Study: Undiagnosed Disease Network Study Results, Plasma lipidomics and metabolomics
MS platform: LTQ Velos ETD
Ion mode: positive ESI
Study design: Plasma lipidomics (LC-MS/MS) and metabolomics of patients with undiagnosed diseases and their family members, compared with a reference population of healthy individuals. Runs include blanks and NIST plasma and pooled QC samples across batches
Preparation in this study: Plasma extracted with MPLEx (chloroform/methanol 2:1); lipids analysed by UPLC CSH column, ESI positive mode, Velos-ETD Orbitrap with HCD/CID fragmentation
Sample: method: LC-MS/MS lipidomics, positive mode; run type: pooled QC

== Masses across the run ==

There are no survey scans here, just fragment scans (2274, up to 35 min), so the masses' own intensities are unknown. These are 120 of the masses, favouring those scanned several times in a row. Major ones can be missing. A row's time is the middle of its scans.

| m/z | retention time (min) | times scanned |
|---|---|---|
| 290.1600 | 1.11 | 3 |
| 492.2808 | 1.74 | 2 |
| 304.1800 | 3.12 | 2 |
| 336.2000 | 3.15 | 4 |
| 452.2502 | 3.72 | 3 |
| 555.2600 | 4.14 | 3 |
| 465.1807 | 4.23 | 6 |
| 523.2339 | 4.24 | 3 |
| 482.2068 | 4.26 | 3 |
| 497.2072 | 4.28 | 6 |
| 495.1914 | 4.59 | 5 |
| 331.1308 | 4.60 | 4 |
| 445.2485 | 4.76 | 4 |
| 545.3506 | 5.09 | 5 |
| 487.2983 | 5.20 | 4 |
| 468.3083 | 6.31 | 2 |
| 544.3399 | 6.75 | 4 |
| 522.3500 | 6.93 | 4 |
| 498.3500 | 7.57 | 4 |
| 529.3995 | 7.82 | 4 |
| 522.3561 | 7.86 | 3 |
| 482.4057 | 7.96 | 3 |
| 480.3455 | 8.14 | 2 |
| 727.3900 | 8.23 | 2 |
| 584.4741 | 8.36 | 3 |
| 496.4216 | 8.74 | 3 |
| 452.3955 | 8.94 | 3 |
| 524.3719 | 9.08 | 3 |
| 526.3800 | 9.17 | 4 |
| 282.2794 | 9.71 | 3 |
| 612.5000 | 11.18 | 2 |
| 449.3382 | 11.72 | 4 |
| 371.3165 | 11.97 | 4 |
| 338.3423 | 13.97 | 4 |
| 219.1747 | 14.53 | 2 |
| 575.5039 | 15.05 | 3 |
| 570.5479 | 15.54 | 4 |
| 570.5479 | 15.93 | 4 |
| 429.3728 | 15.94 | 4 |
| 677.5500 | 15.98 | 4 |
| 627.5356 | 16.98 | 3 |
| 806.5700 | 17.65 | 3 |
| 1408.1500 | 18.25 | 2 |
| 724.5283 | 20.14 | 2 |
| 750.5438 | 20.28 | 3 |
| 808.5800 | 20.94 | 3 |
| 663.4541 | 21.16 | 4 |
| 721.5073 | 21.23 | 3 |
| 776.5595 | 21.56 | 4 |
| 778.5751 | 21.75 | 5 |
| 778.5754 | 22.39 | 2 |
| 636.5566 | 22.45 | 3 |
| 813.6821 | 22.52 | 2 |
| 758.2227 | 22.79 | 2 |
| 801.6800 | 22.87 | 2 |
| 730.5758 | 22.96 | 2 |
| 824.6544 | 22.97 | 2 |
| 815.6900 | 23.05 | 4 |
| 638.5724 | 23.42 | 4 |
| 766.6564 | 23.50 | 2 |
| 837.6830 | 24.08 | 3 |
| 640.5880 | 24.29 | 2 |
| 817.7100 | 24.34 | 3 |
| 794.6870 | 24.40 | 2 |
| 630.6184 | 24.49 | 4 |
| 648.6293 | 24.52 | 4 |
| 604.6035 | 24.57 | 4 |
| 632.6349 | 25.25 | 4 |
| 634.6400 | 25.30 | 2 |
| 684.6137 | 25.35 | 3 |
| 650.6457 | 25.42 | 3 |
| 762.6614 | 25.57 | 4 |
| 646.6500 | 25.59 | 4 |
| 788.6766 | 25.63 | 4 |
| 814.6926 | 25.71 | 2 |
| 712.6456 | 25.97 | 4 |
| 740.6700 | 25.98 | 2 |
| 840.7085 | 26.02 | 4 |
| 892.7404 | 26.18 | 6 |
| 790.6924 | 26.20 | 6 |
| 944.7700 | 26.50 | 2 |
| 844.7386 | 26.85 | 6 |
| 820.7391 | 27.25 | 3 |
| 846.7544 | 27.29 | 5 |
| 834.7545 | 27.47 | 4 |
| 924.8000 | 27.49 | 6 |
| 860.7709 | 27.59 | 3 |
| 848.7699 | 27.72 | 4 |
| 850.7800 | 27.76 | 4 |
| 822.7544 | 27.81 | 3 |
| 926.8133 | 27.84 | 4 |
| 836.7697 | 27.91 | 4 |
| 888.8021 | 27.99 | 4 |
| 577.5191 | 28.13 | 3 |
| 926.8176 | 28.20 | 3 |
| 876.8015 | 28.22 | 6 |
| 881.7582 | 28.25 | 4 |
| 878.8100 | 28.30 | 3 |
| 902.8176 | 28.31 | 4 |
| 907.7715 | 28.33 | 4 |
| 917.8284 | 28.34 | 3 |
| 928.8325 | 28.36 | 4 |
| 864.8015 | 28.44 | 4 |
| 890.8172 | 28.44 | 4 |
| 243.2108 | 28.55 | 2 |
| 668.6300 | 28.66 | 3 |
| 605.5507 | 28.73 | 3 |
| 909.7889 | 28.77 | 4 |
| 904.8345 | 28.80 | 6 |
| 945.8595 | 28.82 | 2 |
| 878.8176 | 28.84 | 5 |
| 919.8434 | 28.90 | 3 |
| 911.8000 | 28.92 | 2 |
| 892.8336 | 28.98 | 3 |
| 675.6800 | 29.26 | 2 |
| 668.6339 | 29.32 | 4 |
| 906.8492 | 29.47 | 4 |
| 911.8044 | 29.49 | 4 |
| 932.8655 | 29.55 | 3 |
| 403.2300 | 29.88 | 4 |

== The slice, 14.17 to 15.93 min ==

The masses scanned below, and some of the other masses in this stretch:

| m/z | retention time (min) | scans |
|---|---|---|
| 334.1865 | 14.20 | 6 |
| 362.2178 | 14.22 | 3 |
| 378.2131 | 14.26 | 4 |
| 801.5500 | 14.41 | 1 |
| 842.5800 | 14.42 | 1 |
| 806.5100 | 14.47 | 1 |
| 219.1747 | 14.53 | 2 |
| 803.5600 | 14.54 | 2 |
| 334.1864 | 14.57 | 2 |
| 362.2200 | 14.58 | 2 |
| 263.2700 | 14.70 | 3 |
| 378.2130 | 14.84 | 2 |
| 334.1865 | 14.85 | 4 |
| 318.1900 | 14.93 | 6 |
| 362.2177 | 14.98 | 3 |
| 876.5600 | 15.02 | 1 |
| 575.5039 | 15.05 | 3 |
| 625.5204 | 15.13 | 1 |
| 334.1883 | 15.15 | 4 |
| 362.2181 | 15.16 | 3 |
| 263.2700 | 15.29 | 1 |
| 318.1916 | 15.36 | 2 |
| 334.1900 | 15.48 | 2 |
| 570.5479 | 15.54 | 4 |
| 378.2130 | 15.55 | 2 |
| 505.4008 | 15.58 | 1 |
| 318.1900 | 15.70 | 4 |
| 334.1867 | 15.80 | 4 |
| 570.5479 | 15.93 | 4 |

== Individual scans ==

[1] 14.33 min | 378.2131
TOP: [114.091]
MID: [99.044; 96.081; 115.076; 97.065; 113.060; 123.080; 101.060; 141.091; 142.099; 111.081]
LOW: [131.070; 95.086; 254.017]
Best ion formula, uncertain: C17H32NO8+. Confidence 0.64.

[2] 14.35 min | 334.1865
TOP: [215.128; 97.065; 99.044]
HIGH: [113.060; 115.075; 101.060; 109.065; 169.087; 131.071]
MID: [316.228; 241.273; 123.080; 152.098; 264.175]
Best ion formula, uncertain: C15H28NO7+. The call may need more than this one scan. Confidence 0.81.

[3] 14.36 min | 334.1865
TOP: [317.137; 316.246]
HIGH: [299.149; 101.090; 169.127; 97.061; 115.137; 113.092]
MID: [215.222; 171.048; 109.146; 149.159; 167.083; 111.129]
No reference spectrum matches. No formula scored well. Precursor loses H2O + NH3 to 299.149.

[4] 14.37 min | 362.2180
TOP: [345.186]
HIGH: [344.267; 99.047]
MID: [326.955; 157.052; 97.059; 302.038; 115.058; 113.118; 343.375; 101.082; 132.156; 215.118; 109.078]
Ion formula C17H32NO7+; adduct and structure open. This scan alone may not settle the call.

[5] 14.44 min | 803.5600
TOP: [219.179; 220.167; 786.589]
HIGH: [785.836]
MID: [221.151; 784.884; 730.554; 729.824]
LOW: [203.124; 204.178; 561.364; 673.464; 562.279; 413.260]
Best ion formula, uncertain: C48H73N4O6+. The selected precursor is its M+2 isotope peak.

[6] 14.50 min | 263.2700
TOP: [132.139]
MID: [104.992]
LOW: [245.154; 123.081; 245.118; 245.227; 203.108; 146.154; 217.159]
Best ion formula, uncertain: C14H35N2O2+. Confidence 0.74.

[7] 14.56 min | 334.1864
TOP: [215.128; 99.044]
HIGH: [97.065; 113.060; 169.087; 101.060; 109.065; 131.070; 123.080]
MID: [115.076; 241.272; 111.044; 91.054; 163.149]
Best ion formula, uncertain: C15H28NO7+. The call may need more than this one scan. Confidence 0.81.

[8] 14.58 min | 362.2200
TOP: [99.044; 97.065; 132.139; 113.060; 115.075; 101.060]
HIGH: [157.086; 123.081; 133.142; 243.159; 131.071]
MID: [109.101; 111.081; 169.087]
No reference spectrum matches. No formula scored well. By mass alone: 132.139 C7H18NO+, 115.075 C6H11O2+, 113.060 C6H9O2+, 99.044 C5H7O2+, 97.065 C6H9O+.

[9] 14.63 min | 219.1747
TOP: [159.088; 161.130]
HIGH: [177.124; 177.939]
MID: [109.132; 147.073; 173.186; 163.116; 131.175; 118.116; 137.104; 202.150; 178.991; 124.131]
Best ion formula, uncertain: C15H23O+. This scan alone may not settle the call.

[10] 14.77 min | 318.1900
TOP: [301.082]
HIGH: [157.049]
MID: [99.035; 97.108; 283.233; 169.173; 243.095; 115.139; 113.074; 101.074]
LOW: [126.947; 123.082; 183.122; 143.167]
Ion formula C15H28NO6+; adduct and structure open. This scan alone may not settle the call. Much of the strong signal is not assigned to this ion.

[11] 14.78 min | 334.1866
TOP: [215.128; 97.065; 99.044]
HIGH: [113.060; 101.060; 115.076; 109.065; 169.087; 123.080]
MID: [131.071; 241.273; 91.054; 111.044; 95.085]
Best ion formula, uncertain: C15H28NO7+. The call may need more than this one scan. Confidence 0.78.

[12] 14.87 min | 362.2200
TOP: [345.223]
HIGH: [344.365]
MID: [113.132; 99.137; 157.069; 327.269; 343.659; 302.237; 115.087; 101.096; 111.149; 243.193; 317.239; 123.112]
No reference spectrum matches. No formula scored well. By mass alone: 115.087 C5H11N2O+, 113.132 C8H17+, 101.096 C6H13O+.

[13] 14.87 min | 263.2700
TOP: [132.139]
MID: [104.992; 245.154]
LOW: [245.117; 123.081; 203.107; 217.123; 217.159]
Best ion formula, uncertain: C14H35N2O2+. Confidence 0.74.

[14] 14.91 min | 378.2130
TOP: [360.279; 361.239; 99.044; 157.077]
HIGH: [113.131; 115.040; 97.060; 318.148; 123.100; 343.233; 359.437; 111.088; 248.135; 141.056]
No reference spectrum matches. No formula scored well. By mass alone: 157.077 C10H9N2+, 99.044 C5H7O2+.

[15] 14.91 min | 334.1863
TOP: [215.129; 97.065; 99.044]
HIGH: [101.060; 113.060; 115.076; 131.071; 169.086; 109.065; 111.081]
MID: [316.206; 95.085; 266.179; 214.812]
Best ion formula, uncertain: C15H28NO7+. The call may need more than this one scan. Confidence 0.82.

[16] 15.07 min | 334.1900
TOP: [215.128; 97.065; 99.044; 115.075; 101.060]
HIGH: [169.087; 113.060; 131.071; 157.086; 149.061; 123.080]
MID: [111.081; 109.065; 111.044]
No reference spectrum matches. No formula scored well. By mass alone: 169.087 C9H13O3+, 115.075 C6H11O2+, 113.060 C6H9O2+, 101.060 C5H9O2+, 97.065 C6H9O+.

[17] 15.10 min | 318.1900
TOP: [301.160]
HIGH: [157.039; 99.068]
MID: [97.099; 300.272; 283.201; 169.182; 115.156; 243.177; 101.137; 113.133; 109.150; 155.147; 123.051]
Ion formula C15H28NO6+; adduct and structure open. This scan alone may not settle the call.

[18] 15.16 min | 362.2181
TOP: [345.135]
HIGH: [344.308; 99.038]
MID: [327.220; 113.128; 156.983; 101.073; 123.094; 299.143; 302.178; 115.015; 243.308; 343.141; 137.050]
Ion formula C17H32NO7+; adduct and structure open. This scan alone may not settle the call.

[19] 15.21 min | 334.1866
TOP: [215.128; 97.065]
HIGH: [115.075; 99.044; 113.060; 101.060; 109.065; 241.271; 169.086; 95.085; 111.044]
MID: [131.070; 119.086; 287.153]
Best ion formula, uncertain: C15H28NO7+. The call may need more than this one scan. Confidence 0.79.

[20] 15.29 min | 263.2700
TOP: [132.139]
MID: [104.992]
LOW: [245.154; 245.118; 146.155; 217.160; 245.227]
Best ion formula, uncertain: C14H35N2O2+. Confidence 0.74.

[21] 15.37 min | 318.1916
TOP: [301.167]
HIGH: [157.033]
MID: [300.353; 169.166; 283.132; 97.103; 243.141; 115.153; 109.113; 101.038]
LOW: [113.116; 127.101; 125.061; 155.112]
Ion formula C15H28NO6+; adduct and structure open. This scan alone may not settle the call.

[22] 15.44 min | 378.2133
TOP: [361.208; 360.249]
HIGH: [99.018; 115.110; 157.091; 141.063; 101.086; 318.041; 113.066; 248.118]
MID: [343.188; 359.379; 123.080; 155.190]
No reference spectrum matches. No formula scored well. By mass alone: 123.080 C8H11O+.

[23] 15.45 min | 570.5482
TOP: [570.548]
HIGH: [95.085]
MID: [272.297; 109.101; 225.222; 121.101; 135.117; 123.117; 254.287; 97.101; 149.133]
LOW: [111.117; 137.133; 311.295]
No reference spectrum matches. No formula scored well. By mass alone: 135.117 C10H15+, 123.117 C9H15+, 121.101 C9H13+, 109.101 C8H13+, 95.085 C7H11+.

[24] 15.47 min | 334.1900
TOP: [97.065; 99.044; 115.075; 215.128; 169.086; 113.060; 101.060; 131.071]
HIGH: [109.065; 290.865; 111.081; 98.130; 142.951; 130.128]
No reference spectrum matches. No formula scored well. By mass alone: 115.075 C6H11O2+, 113.060 C6H9O2+, 101.060 C5H9O2+, 99.044 C5H7O2+, 97.065 C6H9O+.

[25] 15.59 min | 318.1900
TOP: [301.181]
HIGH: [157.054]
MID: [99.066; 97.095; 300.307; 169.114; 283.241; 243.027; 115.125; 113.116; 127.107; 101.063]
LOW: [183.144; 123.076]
Ion formula C15H28NO6+; adduct and structure open. This scan alone may not settle the call. Much of the strong signal is not assigned to this ion.

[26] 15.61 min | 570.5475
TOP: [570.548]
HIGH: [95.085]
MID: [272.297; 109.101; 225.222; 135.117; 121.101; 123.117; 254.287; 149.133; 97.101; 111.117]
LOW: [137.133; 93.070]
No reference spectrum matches. No formula scored well. By mass alone: 135.117 C10H15+, 123.117 C9H15+, 121.101 C9H13+, 109.101 C8H13+, 95.085 C7H11+.

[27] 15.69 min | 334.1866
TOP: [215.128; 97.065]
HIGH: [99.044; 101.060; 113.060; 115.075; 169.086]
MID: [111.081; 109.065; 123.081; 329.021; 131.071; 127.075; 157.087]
Best ion formula, uncertain: C15H28NO7+. The call may need more than this one scan. Confidence 0.79.

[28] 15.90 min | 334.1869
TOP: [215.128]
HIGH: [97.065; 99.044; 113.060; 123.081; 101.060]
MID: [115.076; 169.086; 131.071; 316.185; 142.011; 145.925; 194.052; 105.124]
Best ion formula, uncertain: C15H28NO7+. The call may need more than this one scan. Confidence 0.76.

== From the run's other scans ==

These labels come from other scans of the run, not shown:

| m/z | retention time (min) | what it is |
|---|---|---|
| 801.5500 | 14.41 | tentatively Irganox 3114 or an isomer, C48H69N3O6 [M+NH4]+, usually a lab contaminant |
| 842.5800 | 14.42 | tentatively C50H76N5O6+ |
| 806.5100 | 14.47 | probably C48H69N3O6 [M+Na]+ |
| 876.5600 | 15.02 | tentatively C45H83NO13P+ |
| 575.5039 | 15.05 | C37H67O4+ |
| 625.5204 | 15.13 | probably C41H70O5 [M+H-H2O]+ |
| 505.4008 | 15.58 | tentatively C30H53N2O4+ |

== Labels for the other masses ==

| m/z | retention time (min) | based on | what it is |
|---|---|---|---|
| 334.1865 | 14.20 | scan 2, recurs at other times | tentatively C15H28NO7+ (perhaps background, or a peak's tail) |
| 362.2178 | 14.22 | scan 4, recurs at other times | probably C17H32NO7+ (perhaps background, or a peak's tail) |
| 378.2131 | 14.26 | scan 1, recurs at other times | tentatively C17H32NO8+ (perhaps background, or a peak's tail) |
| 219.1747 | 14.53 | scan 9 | tentatively C15H23O+ |
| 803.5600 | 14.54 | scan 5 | perhaps an isotope peak of C48H73N4O6+ |
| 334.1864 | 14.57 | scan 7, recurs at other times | tentatively C15H28NO7+ (perhaps background, or a peak's tail) |
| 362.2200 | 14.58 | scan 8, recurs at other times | unknown (perhaps background, or a peak's tail) |
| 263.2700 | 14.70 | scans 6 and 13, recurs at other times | tentatively C14H35N2O2+ (perhaps background, or a peak's tail) |
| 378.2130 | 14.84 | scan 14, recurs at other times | unknown (perhaps background, or a peak's tail) |
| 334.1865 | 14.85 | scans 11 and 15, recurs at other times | tentatively C15H28NO7+ (perhaps background, or a peak's tail) |
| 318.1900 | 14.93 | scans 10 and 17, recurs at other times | probably C15H28NO6+ (the spectrum may be mixed) (perhaps background, or a peak's tail) |
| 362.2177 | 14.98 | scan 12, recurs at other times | unknown (perhaps background, or a peak's tail) |
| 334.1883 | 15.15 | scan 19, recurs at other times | tentatively C15H28NO7+ (perhaps background, or a peak's tail) |
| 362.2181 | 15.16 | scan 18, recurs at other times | probably C17H32NO7+ (perhaps background, or a peak's tail) |
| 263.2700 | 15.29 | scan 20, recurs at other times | tentatively C14H35N2O2+ (perhaps background, or a peak's tail) |
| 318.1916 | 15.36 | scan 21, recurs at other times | probably C15H28NO6+ (perhaps background, or a peak's tail) |
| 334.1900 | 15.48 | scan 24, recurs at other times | unknown (perhaps background, or a peak's tail) |
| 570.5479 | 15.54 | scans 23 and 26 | unknown |
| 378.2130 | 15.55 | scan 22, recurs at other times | unknown (perhaps background, or a peak's tail) |
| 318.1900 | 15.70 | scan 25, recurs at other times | probably C15H28NO6+ (the spectrum may be mixed) (perhaps background, or a peak's tail) |
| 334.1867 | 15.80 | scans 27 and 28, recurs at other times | tentatively C15H28NO7+ (perhaps background, or a peak's tail) |
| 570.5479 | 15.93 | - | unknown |